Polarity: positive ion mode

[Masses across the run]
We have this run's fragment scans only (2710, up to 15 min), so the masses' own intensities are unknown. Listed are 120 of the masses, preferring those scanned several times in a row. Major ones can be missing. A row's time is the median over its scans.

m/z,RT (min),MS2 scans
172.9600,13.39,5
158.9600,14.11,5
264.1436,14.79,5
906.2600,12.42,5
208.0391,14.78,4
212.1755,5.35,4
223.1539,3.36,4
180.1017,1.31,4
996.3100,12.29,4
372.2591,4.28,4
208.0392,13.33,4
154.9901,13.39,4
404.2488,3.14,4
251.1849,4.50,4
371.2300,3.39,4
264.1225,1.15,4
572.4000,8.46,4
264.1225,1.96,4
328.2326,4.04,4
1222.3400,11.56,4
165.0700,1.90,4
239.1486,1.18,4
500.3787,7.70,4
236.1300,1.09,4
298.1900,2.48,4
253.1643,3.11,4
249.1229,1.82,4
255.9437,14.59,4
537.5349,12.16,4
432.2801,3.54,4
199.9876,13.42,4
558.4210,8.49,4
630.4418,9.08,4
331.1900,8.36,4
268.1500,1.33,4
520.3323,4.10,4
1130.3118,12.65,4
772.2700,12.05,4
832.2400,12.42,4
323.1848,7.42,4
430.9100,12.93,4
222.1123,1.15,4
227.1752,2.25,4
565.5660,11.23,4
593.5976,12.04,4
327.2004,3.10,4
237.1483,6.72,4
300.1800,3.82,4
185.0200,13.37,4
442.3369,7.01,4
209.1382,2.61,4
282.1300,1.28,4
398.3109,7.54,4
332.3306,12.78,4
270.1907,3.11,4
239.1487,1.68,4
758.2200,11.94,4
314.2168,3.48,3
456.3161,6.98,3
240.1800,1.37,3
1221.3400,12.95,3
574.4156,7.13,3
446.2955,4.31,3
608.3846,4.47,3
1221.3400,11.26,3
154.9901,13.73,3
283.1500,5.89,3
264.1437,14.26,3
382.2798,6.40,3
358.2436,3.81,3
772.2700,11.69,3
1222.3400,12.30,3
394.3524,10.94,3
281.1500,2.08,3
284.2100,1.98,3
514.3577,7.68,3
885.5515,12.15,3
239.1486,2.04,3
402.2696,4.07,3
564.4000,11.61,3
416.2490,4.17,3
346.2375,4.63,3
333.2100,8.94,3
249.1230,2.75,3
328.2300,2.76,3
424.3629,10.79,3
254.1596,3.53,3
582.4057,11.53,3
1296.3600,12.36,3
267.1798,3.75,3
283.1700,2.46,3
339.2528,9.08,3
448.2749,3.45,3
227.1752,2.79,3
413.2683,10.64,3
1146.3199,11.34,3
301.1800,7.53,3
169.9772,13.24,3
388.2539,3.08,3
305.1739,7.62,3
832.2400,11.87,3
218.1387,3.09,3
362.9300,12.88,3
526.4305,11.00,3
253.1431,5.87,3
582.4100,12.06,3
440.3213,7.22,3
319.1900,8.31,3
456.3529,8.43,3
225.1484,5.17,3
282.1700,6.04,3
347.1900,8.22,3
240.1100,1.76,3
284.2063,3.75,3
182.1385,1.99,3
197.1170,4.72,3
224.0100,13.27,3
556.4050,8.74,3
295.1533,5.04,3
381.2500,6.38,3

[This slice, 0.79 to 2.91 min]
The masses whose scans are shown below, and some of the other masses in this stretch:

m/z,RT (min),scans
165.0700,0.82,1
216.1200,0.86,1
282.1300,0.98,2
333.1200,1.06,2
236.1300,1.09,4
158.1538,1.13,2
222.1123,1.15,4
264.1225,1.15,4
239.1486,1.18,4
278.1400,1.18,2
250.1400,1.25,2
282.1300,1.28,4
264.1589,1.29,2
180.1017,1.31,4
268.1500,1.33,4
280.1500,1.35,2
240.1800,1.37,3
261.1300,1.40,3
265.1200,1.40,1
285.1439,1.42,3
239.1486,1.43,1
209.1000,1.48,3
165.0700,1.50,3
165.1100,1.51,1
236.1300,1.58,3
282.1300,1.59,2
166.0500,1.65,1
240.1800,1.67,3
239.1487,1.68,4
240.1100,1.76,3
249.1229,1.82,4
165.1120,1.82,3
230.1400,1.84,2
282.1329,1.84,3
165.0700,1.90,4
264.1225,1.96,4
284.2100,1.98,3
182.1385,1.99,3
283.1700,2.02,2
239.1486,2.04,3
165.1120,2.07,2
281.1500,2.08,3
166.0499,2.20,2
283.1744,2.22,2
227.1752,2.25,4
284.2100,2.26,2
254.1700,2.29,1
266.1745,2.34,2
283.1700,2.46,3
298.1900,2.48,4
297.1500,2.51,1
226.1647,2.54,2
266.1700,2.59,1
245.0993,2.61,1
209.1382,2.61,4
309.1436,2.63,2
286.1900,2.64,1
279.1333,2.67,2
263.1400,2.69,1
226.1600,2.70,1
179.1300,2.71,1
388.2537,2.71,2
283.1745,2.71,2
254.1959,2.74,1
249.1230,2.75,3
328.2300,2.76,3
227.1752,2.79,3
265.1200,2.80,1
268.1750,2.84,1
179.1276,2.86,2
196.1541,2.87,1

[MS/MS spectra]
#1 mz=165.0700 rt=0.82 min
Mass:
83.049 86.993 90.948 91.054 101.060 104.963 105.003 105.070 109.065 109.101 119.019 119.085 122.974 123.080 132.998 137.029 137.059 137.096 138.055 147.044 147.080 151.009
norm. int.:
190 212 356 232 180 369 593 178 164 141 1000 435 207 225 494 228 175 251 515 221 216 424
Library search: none. No confident formula. Low-mass fragments fit 101.060 C5H9O2+.

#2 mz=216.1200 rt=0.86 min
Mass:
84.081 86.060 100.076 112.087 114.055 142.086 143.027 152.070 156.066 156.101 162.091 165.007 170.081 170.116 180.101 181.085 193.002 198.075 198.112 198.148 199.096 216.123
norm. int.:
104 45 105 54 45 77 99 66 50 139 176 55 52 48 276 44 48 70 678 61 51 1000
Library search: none. No confident formula. Low-mass fragments fit 170.081 C8H12NO3+, 156.066 C7H10NO3+, 142.086 C7H12NO2+, 112.087 C5H10N3+.

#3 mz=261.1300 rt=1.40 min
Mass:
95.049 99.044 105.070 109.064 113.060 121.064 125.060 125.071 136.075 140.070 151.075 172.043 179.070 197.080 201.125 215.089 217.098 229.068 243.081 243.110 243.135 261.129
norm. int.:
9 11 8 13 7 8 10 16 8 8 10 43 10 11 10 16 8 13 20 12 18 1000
The ion is C10H22NaO6+. Another ion of the same compound would help confirm this.

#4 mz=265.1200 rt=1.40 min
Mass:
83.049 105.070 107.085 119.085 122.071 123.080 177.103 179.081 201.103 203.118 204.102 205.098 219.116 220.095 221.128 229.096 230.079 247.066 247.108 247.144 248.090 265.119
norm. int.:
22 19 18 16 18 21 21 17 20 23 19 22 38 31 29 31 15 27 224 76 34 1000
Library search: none. No confident formula. Low-mass fragments fit 122.071 C6H8N3+, 119.085 C9H11+, 107.085 C8H11+, 105.070 C8H9+, 83.049 C5H7O+.

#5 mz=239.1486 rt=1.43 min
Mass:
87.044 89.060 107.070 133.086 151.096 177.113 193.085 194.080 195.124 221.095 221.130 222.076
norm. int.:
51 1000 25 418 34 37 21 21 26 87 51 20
[M+H]+ of C10H22O6; probably pentaethylene glycol, OCCOCCOCCOCCOCCO or a near isomer. Confidence 0.81. Class: Organooxygen compounds.
Peaks: 87.044: C4H7O2+; 89.060: C4H9O2+
Possible structures for C10H22O6 [M+H]+ (probability): pentaethylene glycol, OCCOCCOCCOCCOCCO, p=41%; something else, p=59%

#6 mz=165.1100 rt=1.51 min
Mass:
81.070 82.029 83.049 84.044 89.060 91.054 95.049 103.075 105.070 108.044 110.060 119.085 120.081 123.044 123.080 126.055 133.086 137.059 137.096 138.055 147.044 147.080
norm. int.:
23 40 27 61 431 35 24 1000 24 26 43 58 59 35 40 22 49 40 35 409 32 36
Tentatively Triethylene glycol monomethyl ether, COCCOCCOCCO or a related isomer (C7H16O4, [M+H]+). Confidence 0.55.
Peaks: 89.060: C4H9O2+; 103.075: C5H11O2+
Possible structures for C7H16O4 [M+H]+ (probability): Triethylene glycol monomethyl ether, COCCOCCOCCO, p=42%; something else, p=58%

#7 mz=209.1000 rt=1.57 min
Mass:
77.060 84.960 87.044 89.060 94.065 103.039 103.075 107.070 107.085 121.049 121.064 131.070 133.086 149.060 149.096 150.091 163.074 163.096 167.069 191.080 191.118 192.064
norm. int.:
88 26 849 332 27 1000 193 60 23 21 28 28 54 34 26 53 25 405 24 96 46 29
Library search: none. No confident formula. Low-mass fragments fit 163.096 C7H15O4+, 107.070 C4H11O3+, 103.075 C5H11O2+, 103.039 C4H7O3+, 89.060 C4H9O2+, 87.044 C4H7O2+. Possible markers: 89.060 (polyethylene glycol unit).

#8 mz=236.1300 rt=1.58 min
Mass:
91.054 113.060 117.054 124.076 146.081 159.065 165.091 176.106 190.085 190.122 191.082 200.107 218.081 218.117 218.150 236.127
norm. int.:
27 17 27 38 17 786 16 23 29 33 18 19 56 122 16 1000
Ion C13H18NO3+, likely [M+H]+ of C13H17NO3; structure open.

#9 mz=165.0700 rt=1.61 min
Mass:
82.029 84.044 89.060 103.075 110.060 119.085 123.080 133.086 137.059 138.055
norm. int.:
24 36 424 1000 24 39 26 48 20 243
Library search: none. No confident formula. Low-mass fragments fit 103.075 C5H11O2+, 89.060 C4H9O2+. Possible markers: 89.060 (polyethylene glycol unit).

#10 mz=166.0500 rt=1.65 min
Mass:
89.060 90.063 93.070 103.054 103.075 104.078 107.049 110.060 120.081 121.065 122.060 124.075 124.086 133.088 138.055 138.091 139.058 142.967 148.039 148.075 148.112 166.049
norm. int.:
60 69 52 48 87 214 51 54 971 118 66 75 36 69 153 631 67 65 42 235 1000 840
Best ion formula, uncertain: C8H8NO3+. This spectrum alone may not be enough to confirm it.

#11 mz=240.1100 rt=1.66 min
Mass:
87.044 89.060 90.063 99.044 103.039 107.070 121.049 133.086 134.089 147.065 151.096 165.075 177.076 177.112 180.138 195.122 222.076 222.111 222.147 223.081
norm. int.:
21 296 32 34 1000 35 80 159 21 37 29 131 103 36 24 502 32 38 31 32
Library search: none. No confident formula. Low-mass fragments fit 103.039 C4H7O3+, 89.060 C4H9O2+. Possible markers: 89.060 (polyethylene glycol unit).

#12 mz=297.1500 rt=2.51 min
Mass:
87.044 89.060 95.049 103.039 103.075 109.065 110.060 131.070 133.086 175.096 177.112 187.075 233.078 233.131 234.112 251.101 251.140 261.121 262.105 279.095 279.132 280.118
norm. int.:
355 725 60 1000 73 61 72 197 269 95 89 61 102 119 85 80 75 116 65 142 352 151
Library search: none. No confident formula. Low-mass fragments fit 131.070 C6H11O3+, 109.065 C7H9O+, 103.075 C5H11O2+, 103.039 C4H7O3+, 95.049 C6H7O+, 89.060 C4H9O2+, 87.044 C4H7O2+. Possible markers: 89.060 (polyethylene glycol unit).

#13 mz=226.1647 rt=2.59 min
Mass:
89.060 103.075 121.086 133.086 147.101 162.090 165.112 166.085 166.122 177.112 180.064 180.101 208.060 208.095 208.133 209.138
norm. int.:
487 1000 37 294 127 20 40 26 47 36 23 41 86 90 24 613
Likely COCCOCCOCCOCCO (C9H20O5, [M+NH4]+). Confidence 0.71. Class: Organooxygen compounds.
Peaks: 89.060: C4H9O2+; 103.075: C5H11O2+ (*CCOCCOC); 147.101: C7H15O3+ (*CCOCCOCCOC); 209.138: C9H21O5+
Possible structures for C9H20O5 [M+NH4]+ (probability): COCCOCCOCCOCCO, p=71%; something else, p=29%

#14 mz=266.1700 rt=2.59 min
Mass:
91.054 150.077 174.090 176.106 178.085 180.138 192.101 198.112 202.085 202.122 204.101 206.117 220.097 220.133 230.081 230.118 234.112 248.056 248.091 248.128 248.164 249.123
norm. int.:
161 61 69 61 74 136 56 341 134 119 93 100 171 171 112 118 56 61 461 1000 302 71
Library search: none. No confident formula. Low-mass fragments fit 91.054 C7H7+. Possible markers: 91.054 (benzyl or tropylium).

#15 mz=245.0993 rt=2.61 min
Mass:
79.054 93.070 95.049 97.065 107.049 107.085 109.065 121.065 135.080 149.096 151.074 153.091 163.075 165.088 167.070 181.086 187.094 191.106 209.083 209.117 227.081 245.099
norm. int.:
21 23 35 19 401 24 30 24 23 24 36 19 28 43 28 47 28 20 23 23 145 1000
Ion C9H18NaO6+, likely [M+Na]+ of C9H18O6; structure open. Another ion of the same compound would help confirm this. Confidence 0.88.
Peaks: 79.054: C6H7+; 93.070: C7H9+; 95.049: C6H7O+; 97.065: C6H9O+; 107.049: C7H7O+; 107.085: C8H11+; 109.065: C7H9O+; 121.065: C8H9O+; 151.074: C9H11O2+; 153.091: C9H13O2+; 165.088: C8H14NaO2+; 167.070: C9H11O3+; 187.094: C7H16NaO4+; 245.099: precursor

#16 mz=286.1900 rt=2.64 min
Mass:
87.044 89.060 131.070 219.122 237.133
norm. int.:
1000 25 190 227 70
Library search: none. No confident formula.

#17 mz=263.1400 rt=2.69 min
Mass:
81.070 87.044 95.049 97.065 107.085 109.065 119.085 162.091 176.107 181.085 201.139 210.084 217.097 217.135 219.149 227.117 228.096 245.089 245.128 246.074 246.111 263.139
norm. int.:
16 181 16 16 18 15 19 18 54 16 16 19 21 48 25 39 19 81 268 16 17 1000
Best ion formula, uncertain: C14H19N2O3+. Confidence 0.75.
Peaks: 81.070: C6H9+; 87.044: C4H7O2+; 95.049: C6H7O+; 97.065: C6H9O+; 107.085: C8H11+; 109.065: C7H9O+; 119.085: C9H11+; 162.091: C10H12NO+; 176.107: C11H14NO+; 181.085: C10H13O3+; 217.097: C12H13N2O2+; 219.149: C13H19N2O+; 227.117: C14H15N2O+; 245.128: C14H17N2O2+; 263.139: precursor

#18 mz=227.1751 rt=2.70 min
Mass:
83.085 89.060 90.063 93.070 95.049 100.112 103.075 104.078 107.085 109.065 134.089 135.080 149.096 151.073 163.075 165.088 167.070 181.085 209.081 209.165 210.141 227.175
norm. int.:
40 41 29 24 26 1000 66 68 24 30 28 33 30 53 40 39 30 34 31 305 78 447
Ion C12H23N2O2+, likely [M+H]+ of C12H22N2O2; structure open. Confidence 0.80.
Peaks: 100.112: C6H14N+; 103.075: C5H11O2+; 209.165: C12H21N2O+; 227.175: precursor

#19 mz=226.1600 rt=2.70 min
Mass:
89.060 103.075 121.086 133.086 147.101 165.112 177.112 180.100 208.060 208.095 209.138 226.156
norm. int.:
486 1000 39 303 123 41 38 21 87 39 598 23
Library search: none. No confident formula.

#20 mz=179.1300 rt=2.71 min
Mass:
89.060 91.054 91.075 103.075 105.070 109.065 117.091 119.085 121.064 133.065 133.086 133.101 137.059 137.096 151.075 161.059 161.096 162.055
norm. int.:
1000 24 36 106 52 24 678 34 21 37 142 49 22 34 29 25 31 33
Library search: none. No confident formula. Low-mass fragments fit 105.070 C8H9+.

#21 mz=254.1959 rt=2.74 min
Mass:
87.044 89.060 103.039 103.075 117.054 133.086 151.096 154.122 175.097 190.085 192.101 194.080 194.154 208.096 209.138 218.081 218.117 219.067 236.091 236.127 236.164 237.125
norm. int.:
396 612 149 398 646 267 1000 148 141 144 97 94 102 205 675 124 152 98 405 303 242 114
Ion C11H28NO5+, likely [M+NH4]+ of C11H24O5; structure open. Confidence 0.87.
Peaks: 87.044: C4H7O2+; 89.060: C4H9O2+; 103.039: C4H7O3+; 103.075: C5H11O2+; 117.054: C5H9O3+; 151.096: C6H15O4+; 154.122: C9H16NO+; 209.138: C9H21O5+

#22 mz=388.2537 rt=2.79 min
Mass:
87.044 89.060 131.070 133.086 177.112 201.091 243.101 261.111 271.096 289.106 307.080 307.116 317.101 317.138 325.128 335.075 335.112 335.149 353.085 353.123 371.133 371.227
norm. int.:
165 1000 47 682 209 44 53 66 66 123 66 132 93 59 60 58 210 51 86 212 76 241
[M+NH4]+ of C16H34O9; best candidate, uncertain: Octaethylene glycol, OCCOCCOCCOCCOCCOCCOCCOCCO. Confidence 0.60. Class: Organooxygen compounds.
Peaks: 87.044: C4H7O2+; 89.060: C4H9O2+; 131.070: C6H11O3+; 177.112: C8H17O4+; 201.091: C13H13O2+; 371.227: C16H35O9+
Possible structures for C16H34O9 [M+NH4]+ (probability): Octaethylene glycol, OCCOCCOCCOCCOCCOCCOCCOCCO, p=60%; something else, p=40%

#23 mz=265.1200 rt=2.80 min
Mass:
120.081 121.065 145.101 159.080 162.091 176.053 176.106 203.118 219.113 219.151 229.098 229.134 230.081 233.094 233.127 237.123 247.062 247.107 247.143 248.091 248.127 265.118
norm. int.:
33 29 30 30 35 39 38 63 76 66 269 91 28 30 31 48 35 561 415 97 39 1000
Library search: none. No confident formula. Mass differences fit 2 H2O to 229.098. Low-mass fragments fit 121.065 C8H9O+, 120.081 C8H10N+.

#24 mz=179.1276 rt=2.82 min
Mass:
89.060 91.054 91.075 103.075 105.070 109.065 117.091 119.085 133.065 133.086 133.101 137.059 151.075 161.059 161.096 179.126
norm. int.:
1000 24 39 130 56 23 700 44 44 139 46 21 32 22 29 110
Tentatively 2-[2-(2-Ethoxyethoxy)ethoxy]ethanol, CCOCCOCCOCCO or a related isomer (C8H18O4, [M+H]+). Confidence 0.56. Class: Organooxygen compounds.
Peaks: 89.060: C4H9O2+; 103.075: C5H11O2+; 117.091: C6H13O2+; 179.126: precursor
Possible structures for C8H18O4 [M+H]+ (probability): 2-[2-(2-Ethoxyethoxy)ethoxy]ethanol, CCOCCOCCOCCO, p=28%; something else, p=72%

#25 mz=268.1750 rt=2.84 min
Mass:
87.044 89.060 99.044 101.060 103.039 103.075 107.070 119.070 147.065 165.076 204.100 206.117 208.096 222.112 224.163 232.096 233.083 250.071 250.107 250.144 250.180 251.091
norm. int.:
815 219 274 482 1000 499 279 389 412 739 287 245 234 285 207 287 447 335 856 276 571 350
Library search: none. No confident formula. Low-mass fragments fit 165.076 C6H13O5+, 119.070 C5H11O3+, 107.070 C4H11O3+, 103.075 C5H11O2+, 89.060 C4H9O2+. Possible markers: 89.060 (polyethylene glycol unit).

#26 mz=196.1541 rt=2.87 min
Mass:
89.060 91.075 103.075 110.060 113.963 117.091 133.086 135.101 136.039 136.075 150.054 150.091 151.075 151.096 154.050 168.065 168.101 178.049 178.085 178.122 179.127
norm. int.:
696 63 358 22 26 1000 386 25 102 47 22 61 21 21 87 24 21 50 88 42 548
Appears at about the same time as scan 24, and the two masses fit one molecule, C8H18O4, as [M+H]+ there and [M+NH4]+ here. Likely 2-[2-(2-Ethoxyethoxy)ethoxy]ethanol, CCOCCOCCOCCO (C8H18O4, [M+NH4]+). Confidence 0.72. Class: Organooxygen compounds.
Peaks: 89.060: C4H9O2+; 91.075: C4H11O2+; 103.075: C5H11O2+ (*COCCOCC); 117.091: C6H13O2+ (*CCOCCOCC); 179.127: C8H19O4+
Possible structures for C8H18O4 [M+NH4]+ (probability): 2-[2-(2-Ethoxyethoxy)ethoxy]ethanol, CCOCCOCCOCCO, p=72%; something else, p=28%

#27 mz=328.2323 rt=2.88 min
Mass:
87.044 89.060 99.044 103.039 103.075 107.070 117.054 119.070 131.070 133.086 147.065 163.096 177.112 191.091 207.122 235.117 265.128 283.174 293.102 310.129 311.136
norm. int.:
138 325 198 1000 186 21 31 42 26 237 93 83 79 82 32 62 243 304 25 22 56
Ion C14H34NO7+, likely [M+NH4]+ of C14H30O7; structure open. Confidence 0.90. Class: Organooxygen compounds.
Peaks: 87.044: C4H7O2+; 89.060: C4H9O2+; 99.044: C5H7O2+; 103.039: C4H7O3+; 103.075: C5H11O2+; 119.070: C5H11O3+; 147.065: C6H11O4+; 163.096: C7H15O4+; 177.112: C8H17O4+; 283.174: C12H27O7+

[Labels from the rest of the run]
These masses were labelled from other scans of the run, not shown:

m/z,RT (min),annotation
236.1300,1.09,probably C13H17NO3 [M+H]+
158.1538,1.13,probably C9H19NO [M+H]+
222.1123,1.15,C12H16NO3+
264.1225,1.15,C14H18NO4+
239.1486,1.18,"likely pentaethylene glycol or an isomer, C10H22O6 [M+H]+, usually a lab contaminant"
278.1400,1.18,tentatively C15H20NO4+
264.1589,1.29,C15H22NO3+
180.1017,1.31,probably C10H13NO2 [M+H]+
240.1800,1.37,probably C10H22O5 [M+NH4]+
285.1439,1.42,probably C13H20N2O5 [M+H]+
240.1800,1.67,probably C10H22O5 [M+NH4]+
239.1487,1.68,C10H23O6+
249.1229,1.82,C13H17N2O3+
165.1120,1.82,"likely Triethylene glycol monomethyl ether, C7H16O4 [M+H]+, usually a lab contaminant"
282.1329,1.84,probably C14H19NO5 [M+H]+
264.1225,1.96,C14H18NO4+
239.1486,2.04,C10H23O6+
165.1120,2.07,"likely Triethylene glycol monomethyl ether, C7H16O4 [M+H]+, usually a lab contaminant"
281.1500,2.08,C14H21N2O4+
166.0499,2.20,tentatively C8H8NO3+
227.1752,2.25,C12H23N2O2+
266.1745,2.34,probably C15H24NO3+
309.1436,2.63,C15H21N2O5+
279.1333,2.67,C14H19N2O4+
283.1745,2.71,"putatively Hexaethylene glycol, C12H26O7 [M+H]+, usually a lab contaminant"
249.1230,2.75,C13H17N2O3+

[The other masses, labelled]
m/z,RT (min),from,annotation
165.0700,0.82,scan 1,not assigned
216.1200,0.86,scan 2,not assigned
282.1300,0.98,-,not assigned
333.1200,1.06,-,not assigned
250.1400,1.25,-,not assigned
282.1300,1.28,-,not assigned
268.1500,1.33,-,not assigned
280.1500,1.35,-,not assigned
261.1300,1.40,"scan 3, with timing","probably [M+Na]+ of the molecule that gives 239.1486 (likely pentaethylene glycol or an isomer), usually a lab contaminant"
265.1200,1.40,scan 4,not assigned
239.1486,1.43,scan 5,"likely pentaethylene glycol or an isomer, C10H22O6 [M+H]+, usually a lab contaminant"
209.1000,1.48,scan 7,not assigned
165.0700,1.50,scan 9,not assigned
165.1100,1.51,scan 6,"tentatively Triethylene glycol monomethyl ether or an isomer, C7H16O4 [M+H]+, usually a lab contaminant"
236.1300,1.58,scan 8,probably C13H17NO3 [M+H]+
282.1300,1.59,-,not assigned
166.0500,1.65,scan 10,tentatively C8H8NO3+
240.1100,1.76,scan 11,not assigned
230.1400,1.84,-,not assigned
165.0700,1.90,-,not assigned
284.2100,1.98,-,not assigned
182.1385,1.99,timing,"probably [M+NH4]+ of the molecule that gives 165.1120 (likely Triethylene glycol monomethyl ether), usually a lab contaminant"
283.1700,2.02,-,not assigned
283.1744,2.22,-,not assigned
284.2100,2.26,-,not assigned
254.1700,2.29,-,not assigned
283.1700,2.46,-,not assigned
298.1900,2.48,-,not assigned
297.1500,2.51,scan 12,not assigned
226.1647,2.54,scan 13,"likely COCCOCCOCCOCCO, C9H20O5 [M+NH4]+, usually a lab contaminant"
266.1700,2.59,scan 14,not assigned
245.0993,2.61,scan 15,probably C9H18O6 [M+Na]+
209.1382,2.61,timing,"probably [M+H]+ of the molecule that gives 226.1647 (likely COCCOCCOCCOCCO), usually a lab contaminant"
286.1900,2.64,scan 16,not assigned
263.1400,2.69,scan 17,tentatively C14H19N2O3+
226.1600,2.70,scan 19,not assigned
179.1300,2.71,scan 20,not assigned
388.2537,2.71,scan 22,"tentatively Octaethylene glycol, C16H34O9 [M+NH4]+, usually a lab contaminant"
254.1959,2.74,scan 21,probably C11H24O5 [M+NH4]+
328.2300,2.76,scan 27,probably C14H30O7 [M+NH4]+
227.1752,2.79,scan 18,probably C12H22N2O2 [M+H]+
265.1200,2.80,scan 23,not assigned
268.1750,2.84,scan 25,not assigned
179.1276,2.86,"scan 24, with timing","probably [M+H]+ of the molecule that gives 196.1541 (likely 2-[2-(2-Ethoxyethoxy)ethoxy]ethanol), usually a lab contaminant"
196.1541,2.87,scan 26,"likely 2-[2-(2-Ethoxyethoxy)ethoxy]ethanol, C8H18O4 [M+NH4]+, usually a lab contaminant"

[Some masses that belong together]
- At 1.43 min, 2 masses probably come from one molecule, likely pentaethylene glycol or an isomer (C10H22O6), usually a lab contaminant: 239.1486 [M+H]+ and 261.1300 [M+Na]+.
- At 2.07 min, 2 masses probably come from one molecule, likely Triethylene glycol monomethyl ether (C7H16O4), usually a lab contaminant: 165.1120 [M+H]+ and 182.1385 [M+NH4]+.
- At 2.54 min, 2 masses probably come from one molecule, likely COCCOCCOCCOCCO (C9H20O5), usually a lab contaminant: 226.1647 [M+NH4]+ and 209.1382 [M+H]+.
- At 2.87 min, 2 masses probably come from one molecule, likely 2-[2-(2-Ethoxyethoxy)ethoxy]ethanol (C8H18O4), usually a lab contaminant: 196.1541 [M+NH4]+ and 179.1276 [M+H]+.